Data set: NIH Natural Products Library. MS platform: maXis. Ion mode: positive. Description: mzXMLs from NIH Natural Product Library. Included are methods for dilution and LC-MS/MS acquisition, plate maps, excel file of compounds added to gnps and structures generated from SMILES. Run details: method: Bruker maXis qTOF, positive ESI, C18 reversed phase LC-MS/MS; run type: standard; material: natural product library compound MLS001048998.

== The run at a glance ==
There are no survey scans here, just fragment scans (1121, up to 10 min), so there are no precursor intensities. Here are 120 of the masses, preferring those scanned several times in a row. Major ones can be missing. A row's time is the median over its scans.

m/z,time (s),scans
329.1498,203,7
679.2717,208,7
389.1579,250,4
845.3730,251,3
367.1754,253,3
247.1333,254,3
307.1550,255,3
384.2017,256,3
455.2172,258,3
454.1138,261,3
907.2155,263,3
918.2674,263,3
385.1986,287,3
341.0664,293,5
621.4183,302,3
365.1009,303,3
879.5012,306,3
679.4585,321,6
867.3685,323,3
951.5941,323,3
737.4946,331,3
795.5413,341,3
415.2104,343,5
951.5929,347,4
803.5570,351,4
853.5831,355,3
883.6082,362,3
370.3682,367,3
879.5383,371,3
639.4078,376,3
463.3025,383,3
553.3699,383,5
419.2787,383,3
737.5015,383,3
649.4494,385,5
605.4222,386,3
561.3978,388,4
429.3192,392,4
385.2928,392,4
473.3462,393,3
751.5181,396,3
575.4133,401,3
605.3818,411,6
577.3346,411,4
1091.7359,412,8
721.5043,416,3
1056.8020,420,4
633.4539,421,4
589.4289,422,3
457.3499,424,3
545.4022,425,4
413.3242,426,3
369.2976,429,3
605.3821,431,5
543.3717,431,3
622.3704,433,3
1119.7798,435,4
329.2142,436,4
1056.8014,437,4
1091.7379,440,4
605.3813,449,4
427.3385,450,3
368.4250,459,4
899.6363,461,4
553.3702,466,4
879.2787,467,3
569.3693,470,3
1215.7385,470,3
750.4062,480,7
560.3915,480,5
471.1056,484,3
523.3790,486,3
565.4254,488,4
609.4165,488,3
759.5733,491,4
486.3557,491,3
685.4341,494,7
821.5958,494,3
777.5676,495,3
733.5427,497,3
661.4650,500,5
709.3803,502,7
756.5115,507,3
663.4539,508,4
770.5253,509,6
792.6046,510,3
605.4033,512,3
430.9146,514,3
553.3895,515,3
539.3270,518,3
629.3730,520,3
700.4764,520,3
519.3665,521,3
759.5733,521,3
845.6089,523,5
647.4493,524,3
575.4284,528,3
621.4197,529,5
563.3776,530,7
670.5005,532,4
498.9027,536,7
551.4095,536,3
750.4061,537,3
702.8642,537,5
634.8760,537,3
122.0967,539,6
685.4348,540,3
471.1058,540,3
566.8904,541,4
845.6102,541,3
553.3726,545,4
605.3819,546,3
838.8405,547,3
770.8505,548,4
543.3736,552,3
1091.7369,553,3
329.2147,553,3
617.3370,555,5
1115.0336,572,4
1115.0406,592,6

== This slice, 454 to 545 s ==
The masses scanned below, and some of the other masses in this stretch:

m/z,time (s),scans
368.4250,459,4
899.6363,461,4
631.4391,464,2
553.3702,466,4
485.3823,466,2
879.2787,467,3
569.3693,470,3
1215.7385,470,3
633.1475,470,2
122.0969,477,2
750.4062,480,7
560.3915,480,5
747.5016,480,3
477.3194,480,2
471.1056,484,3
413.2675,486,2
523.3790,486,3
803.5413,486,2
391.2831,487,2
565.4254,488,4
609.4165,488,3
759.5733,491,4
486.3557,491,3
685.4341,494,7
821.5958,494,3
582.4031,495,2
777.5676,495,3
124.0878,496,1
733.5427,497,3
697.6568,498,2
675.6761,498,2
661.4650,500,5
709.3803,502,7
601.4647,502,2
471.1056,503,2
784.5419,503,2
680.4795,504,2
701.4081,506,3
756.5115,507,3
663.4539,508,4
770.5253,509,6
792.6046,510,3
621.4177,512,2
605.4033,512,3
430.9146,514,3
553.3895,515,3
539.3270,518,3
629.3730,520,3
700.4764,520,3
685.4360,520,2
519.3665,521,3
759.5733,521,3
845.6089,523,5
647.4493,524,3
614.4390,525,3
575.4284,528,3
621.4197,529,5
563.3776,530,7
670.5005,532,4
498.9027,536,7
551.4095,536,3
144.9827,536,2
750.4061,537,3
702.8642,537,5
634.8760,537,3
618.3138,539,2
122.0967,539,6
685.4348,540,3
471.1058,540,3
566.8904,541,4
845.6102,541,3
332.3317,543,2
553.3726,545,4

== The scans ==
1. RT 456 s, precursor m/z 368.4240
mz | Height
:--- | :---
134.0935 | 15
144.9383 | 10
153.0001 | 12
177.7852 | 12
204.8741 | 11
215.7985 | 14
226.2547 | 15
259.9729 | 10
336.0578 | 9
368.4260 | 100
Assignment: Ion formula probably C25H54N+.

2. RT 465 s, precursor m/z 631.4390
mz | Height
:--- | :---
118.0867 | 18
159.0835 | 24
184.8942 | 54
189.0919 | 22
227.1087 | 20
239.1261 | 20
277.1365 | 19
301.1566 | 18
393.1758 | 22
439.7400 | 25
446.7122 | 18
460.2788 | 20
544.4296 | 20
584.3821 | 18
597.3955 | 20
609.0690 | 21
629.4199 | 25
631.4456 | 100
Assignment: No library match. Formula: undetermined. Small ions: 118.0867 C5H12NO2+.

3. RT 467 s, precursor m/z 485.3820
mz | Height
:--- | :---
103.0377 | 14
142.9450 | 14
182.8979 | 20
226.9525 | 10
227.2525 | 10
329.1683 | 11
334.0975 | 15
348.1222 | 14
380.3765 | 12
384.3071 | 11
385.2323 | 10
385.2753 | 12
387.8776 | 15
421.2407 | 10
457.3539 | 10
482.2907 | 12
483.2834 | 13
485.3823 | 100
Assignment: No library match. Formula: undetermined. Mass differences fit C2H4 to 457.3539. Small ions: 103.0377 C4H7O3+.

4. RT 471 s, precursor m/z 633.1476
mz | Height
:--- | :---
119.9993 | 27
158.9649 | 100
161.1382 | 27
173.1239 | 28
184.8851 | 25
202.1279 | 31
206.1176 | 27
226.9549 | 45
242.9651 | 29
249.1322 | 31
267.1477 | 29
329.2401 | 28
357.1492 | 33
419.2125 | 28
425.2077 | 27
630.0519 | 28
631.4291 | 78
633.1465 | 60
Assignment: Ion formula probably C27H30NaO16+. This scan alone may not settle the call. Much of the strong signal is not assigned to this ion.

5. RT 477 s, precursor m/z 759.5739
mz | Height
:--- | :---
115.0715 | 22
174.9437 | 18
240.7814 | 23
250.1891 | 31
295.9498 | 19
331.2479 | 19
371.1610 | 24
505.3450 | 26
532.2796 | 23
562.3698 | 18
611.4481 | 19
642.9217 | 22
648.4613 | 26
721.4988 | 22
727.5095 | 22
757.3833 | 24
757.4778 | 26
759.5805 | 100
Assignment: Ion formula probably C44H80NaO8+. This scan alone may not settle the call. Much of the strong signal is not assigned to this ion.

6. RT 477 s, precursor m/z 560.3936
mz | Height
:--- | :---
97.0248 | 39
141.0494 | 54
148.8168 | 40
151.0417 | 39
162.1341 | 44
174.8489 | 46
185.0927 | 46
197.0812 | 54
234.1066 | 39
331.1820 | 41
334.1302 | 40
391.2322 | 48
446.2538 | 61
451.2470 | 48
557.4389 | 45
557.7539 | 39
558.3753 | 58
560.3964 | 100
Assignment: Ion formula probably C31H55NNaO6+. This scan alone may not settle the call.

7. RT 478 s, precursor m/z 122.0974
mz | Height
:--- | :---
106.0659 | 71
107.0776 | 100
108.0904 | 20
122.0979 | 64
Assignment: Ion formula probably C8H12N+.

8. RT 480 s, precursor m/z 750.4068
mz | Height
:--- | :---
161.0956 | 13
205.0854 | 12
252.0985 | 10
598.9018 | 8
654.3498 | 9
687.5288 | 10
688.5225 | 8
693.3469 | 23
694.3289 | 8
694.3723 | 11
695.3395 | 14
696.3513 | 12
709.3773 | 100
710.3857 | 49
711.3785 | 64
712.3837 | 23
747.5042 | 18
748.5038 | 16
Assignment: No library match. Ranked ion formulas (unconfirmed): C39H60NO13+, score 0.14.

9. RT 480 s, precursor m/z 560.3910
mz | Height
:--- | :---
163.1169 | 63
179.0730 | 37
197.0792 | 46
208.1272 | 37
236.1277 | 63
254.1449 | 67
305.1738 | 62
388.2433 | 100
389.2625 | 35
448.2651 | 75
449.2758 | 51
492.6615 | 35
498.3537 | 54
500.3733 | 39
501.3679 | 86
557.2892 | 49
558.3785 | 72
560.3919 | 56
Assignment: Ion C31H55NNaO6+, likely [M+Na]+ of C31H55NO6; structure open. This scan alone may not settle the call. (p = 0.78).
Peaks:
- 560.3919 C31H55NNaO6+ precursor
- 500.3733 C29H51NNaO4+ (C2H4O2 lost)
- 448.2651 C23H39NNaO6+
- 388.2433 C21H35NNaO4+

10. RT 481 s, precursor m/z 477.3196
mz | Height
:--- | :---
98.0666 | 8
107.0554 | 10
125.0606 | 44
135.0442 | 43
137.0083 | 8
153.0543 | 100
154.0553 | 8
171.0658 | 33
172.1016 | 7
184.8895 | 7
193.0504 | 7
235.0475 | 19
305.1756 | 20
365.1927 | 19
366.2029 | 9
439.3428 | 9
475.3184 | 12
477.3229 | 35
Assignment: Ion formula probably C26H46NaO6+. (p = 0.66).
Peaks:
- 365.1927 C18H30NaO6+
- 305.1756 C16H26NaO4+
- 193.0504 C10H9O4+
- 171.0658 C8H11O4+
- 137.0083 C3H5O6+
- 135.0442 C8H7O2+
- 125.0606 C7H9O2+

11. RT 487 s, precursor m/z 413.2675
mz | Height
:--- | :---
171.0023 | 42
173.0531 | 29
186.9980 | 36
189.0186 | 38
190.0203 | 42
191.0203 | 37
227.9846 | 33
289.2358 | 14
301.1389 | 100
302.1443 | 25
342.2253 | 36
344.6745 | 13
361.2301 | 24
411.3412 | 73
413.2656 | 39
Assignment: [M+Na]+ of C24H38O4; a weak lead is Diisooctyl phthalate, CC(C)CCCCCOC(=O)c1ccccc1C(=O)OCCCCCC(C)C or something close to it. Much of the strong signal is not assigned to this ion.

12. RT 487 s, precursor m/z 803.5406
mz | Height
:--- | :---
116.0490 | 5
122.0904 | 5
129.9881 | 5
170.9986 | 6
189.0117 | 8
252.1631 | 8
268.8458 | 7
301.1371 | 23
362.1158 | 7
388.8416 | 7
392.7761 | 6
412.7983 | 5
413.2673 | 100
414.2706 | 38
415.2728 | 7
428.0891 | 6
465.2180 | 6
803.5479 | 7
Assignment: Comes out with scan 11, and the two masses fit one molecule, C24H38O4, as [M+Na]+ there and [2M+Na]+ here. So this ion is probably C48H76NaO8+.

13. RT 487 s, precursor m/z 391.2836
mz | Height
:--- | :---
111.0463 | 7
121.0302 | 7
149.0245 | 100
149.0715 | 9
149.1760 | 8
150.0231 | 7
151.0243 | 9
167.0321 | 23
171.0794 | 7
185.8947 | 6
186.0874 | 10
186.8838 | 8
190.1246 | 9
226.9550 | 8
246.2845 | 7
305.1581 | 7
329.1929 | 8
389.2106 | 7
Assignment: Appears at about the same time as scan 11, and the two masses fit one molecule, C24H38O4, as [M+Na]+ there and [M+H]+ here. That would make the ion C24H39O4+.
Peaks:
- 171.0794 C12H11O+
- 149.0245 C8H5O3+
- 121.0302 C7H5O2+
- 111.0463 C6H7O2+

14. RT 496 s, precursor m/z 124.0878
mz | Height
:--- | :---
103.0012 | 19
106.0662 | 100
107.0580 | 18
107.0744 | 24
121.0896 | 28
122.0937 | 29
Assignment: Ion formula probably C6H10N3+. This scan alone may not settle the call. Much of the strong signal is not assigned to this ion.

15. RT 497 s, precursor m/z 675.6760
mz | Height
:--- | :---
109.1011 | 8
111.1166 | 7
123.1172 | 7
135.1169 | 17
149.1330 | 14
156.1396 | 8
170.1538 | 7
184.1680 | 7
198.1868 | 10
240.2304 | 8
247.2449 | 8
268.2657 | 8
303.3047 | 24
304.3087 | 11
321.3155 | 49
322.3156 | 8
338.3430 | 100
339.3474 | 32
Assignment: The ion is C44H87N2O2+. (p = 1.00). Likely class: Fatty Acyls.
Peaks:
- 338.3430 C22H44NO+
- 321.3155 C22H41O+
- 268.2657 C17H34NO+
- 247.2449 C18H31+
- 240.2304 C15H30NO+
- 198.1868 C12H24NO+
- 184.1680 C11H22NO+
- 170.1538 C10H20NO+
- 156.1396 C9H18NO+
- 149.1330 C11H17+
- 135.1169 C10H15+
- 123.1172 C9H15+
- 111.1166 C8H15+
- 109.1011 C8H13+

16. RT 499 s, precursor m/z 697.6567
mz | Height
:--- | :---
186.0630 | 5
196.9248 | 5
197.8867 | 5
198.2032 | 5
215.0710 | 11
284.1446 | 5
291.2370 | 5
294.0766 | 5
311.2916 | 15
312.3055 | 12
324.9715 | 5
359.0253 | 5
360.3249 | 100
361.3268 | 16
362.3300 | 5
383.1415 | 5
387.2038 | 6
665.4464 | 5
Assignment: The ion is C44H86N2NaO2+. This ion alone may not settle the call. (p = 0.92).
Peaks:
- 311.2916 C20H39O2+

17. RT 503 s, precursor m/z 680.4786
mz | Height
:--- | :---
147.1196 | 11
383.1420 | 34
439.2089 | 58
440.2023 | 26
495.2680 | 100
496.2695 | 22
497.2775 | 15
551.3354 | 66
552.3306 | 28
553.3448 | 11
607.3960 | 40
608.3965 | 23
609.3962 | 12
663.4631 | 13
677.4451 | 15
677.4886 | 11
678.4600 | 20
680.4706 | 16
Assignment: The ion is C42H67NO4P+. (p = 0.94). Likely class: Organic phosphoric acids and derivatives.
Peaks:
- 663.4631 C42H64O4P+ (NH3 lost)
- 607.3960 C38H56O4P+ (C4H11N lost)
- 553.3448 C34H50O4P+
- 552.3306 C33H47NO4P+
- 551.3354 C34H48O4P+
- 497.2775 C30H42O4P+
- 495.2680 C30H40O4P+
- 440.2023 C25H31NO4P+
- 439.2089 C26H32O4P+
- 383.1420 C22H24O4P+

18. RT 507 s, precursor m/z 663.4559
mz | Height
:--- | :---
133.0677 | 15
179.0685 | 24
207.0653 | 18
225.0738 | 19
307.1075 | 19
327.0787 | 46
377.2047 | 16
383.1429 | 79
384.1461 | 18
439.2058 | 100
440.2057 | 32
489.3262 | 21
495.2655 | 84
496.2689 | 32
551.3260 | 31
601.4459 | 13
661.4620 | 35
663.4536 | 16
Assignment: The ion is C42H64O4P+. (p = 0.93).
Peaks:
- 663.4536 C42H64O4P+ precursor
- 551.3260 C34H48O4P+
- 495.2655 C30H40O4P+
- 439.2058 C26H32O4P+
- 383.1429 C22H24O4P+
- 307.1075 C16H20O4P+
Candidates for C42H63O4P [M+H]+, with the chance of each:
- 20% Tris(2,4-di-tert-butylphenyl)phosphate, CC(C)(C)c1ccc(OP(=O)(Oc2ccc(C(C)(C)C)cc2C(C)(C)C)Oc2ccc(C(C)(C)C)cc2C(C)(C)C)c(C(C)(C)C)c1
- 3% tris(2,5-ditert-butylphenyl) phosphate, CC(C)(C)c1ccc(C(C)(C)C)c(OP(=O)(Oc2cc(C(C)(C)C)ccc2C(C)(C)C)Oc2cc(C(C)(C)C)ccc2C(C)(C)C)c1
- 77% not listed

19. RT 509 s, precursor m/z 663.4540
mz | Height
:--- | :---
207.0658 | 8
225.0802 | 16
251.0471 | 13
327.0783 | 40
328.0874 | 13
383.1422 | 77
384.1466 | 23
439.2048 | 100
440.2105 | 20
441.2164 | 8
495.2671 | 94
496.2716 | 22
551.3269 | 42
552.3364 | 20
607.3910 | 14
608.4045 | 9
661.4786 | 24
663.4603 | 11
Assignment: Formula C42H63O4P, ion [M+H]+. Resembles Tris(2,4-di-tert-butylphenyl)phosphate (CC(C)(C)c1ccc(OP(=O)(Oc2ccc(C(C)(C)C)cc2C(C)(C)C)Oc2ccc(C(C)(C)C)cc2C(C)(C)C)c(C(C)(C)C)c1) but not peak for peak; possibly an isomer.
Peaks:
- 663.4603 C42H64O4P+ precursor
- 607.3910 C38H56O4P+ (C4H8 lost)
- 551.3269 C34H48O4P+
- 495.2671 C30H40O4P+
- 439.2048 C26H32O4P+
- 383.1422 C22H24O4P+

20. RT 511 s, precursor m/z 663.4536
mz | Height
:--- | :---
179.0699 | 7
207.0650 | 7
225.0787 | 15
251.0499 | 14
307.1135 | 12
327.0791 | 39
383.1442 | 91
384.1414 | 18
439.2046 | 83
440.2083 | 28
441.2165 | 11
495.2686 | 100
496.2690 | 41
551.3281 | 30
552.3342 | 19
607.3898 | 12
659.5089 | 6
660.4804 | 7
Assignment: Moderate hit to Tris(2,4-di-tert-butylphenyl)phosphate, CC(C)(C)c1ccc(OP(=O)(Oc2ccc(C(C)(C)C)cc2C(C)(C)C)Oc2ccc(C(C)(C)C)cc2C(C)(C)C)c(C(C)(C)C)c1; C42H63O4P as [M+H]+. The formula is firmer than the structure. Compound class: Organic phosphoric acids and derivatives.
Peaks:
- 607.3898 C38H56O4P+ (C4H8 lost)
- 551.3281 C34H48O4P+
- 495.2686 C30H40O4P+
- 439.2046 C26H32O4P+
- 383.1442 C22H24O4P+

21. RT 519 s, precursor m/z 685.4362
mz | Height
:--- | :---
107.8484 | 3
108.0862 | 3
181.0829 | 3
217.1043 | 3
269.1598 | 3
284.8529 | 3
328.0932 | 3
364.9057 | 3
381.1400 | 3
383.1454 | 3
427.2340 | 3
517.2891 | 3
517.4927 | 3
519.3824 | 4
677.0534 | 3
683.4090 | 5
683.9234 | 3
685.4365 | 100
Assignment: The ion is C42H63NaO4P+. This ion alone may not settle the call.

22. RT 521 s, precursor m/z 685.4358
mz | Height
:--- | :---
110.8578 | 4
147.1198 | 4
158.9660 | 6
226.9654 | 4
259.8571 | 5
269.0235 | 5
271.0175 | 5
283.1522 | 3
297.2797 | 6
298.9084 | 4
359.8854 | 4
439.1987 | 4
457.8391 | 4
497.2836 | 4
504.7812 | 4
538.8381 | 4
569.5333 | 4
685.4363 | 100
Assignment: The ion is C42H63NaO4P+. This ion alone may not settle the call.

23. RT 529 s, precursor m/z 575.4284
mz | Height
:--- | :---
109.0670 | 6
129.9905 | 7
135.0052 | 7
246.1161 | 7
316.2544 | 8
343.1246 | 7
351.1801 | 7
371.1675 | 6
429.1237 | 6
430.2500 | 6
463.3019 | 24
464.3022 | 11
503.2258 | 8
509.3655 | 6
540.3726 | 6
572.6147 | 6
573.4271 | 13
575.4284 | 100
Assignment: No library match. Formula: undetermined. Small ions: 109.0670 C7H9O+.

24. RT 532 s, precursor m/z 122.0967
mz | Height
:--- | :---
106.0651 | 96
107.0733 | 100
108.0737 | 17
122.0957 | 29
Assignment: [M+H]+ of C8H11N; best candidate, uncertain: N,N-Dimethylaniline, CN(C)c1ccccc1. (p = 0.66).
Peaks:
- 122.0957 C8H12N+ precursor
- 106.0651 C7H8N+ (CH4 lost)
Candidates for C8H11N [M+H]+, with the chance of each:
- 66% N,N-Dimethylaniline, CN(C)c1ccccc1
- 34% not listed

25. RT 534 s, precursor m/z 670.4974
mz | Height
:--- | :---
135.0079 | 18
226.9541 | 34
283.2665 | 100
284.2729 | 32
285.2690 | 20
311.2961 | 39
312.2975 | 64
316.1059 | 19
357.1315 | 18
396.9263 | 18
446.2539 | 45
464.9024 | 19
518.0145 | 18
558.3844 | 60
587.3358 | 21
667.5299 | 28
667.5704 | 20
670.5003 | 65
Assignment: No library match. Ranked ion formulas (unconfirmed): C34H73NO9P+, score 0.08.

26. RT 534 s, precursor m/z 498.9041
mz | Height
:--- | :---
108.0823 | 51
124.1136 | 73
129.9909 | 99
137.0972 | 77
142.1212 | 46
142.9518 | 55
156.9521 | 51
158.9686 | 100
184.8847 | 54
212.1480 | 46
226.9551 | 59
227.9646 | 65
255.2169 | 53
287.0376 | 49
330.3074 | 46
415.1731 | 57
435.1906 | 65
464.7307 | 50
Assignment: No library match. Formula: undetermined. Small ions: 124.1136 C8H14N+, 108.0823 C7H10N+.

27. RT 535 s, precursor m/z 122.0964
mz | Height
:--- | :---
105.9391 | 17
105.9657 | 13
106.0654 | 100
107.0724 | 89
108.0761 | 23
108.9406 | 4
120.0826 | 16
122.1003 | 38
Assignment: [M+H]+ of C8H11N; best candidate, uncertain: N,N-Dimethylaniline, CN(C)c1ccccc1. (p = 0.58). Likely class: Pyridines and derivatives.
Peaks:
- 106.0654 C7H8N+ (CH4 lost)
Candidates for C8H11N [M+H]+, with the chance of each:
- 58% N,N-Dimethylaniline, CN(C)c1ccccc1
- 5% 2,4,6-Trimethylpyridine, Cc1cc(C)nc(C)c1
- 37% not listed

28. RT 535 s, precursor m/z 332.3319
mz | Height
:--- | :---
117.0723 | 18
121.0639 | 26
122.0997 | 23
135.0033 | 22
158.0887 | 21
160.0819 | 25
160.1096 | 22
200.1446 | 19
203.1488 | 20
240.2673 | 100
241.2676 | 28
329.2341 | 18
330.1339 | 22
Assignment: [M]+ of C23H42N: Benzyl-dimethyl-tetradecylammonium, CCCCCCCCCCCCCC[N+](C)(C)Cc1ccccc1, or an isomer much like it. Much of the strong signal is not assigned to this ion.

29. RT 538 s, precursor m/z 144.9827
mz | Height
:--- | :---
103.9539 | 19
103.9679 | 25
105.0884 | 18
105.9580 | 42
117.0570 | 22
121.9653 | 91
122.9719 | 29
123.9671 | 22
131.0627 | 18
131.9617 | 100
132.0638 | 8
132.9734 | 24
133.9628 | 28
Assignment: Reads as inorganic or metal-containing ion. This scan alone may not settle the call. (p = 0.78)

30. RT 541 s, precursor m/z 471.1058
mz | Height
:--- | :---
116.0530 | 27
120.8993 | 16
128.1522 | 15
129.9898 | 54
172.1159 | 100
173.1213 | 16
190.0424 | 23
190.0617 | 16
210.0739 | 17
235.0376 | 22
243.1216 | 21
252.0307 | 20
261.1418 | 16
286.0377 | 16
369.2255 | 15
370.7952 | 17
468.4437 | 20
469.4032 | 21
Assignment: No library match. Ranked ion formulas (unconfirmed): C19H23N2O10S+, score 0.09.

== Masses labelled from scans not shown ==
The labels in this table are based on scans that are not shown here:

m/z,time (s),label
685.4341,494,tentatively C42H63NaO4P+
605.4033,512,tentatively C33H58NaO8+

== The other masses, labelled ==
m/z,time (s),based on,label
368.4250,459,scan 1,tentatively C25H54N+
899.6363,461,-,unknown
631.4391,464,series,"probably an ethoxylated polymer, one of a series with steps of C2H4O"
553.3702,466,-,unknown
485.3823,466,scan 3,unknown
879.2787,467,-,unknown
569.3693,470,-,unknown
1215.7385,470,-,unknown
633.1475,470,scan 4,tentatively C27H30NaO16+ (the spectrum may be mixed)
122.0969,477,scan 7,tentatively C8H12N+
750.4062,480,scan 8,unknown
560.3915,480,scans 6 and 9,probably C31H55NO6 [M+Na]+
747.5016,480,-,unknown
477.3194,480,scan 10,tentatively C26H46NaO6+
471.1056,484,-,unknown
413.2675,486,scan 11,"tentatively Diisooctyl phthalate or an isomer, C24H38O4 [M+Na]+ (the spectrum may be mixed), usually a lab contaminant"
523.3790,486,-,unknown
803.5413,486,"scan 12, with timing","probably [2M+Na]+ of the molecule that gives 413.2675 (tentatively Diisooctyl phthalate or an isomer), usually a lab contaminant"
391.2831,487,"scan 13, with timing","probably [M+H]+ of the molecule that gives 413.2675 (tentatively Diisooctyl phthalate or an isomer), usually a lab contaminant"
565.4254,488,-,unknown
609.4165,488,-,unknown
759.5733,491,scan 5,tentatively C44H80NaO8+ (the spectrum may be mixed)
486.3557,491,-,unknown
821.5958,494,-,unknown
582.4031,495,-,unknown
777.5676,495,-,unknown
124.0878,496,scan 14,tentatively C6H10N3+ (the spectrum may be mixed)
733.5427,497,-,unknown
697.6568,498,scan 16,probably C44H86N2NaO2+
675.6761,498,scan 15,C44H87N2O2+
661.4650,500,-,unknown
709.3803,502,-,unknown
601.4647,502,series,"probably an ethoxylated polymer, one of a series with steps of C2H4O"
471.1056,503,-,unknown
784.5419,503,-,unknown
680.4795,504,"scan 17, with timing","probably [M+NH4]+ of the molecule that gives 663.4539 (tentatively Tris(2,4-di-tert-butylphenyl)phosphate or an isomer), usually a lab contaminant"
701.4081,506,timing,"probably [M+K]+ of the molecule that gives 663.4539 (tentatively Tris(2,4-di-tert-butylphenyl)phosphate or an isomer), usually a lab contaminant"
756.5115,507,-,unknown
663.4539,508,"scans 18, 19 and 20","tentatively Tris(2,4-di-tert-butylphenyl)phosphate or an isomer, C42H63O4P [M+H]+, usually a lab contaminant"
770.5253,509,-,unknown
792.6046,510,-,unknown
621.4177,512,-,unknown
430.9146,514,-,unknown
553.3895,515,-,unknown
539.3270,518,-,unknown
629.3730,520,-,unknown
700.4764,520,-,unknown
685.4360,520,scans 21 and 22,probably C42H63NaO4P+
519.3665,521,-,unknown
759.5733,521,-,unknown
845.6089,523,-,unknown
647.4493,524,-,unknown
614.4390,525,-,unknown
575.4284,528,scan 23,unknown
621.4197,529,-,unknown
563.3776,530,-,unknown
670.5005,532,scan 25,unknown
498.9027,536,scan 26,unknown
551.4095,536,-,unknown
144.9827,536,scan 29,probably an inorganic or metal-containing ion
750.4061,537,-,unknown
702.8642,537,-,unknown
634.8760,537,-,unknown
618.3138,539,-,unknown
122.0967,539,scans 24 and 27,"tentatively N,N-Dimethylaniline, C8H11N [M+H]+, usually a lab contaminant"
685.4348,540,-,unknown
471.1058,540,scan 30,unknown
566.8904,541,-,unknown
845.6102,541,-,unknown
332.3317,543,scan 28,"likely Benzyl-dimethyl-tetradecylammonium or an isomer, C23H42N [M]+ (the spectrum may be mixed), usually a lab contaminant"
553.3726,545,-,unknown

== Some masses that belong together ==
- At 486 s, 3 masses probably come from one molecule, tentatively Diisooctyl phthalate or an isomer (C24H38O4), usually a lab contaminant: 413.2675 [M+Na]+, 391.2831 [M+H]+ and 803.5413 [2M+Na]+.
- At 508 s, 3 masses probably come from one molecule, tentatively Tris(2,4-di-tert-butylphenyl)phosphate or an isomer (C42H63O4P), usually a lab contaminant: 663.4539 [M+H]+, 680.4795 [M+NH4]+ and 701.4081 [M+K]+.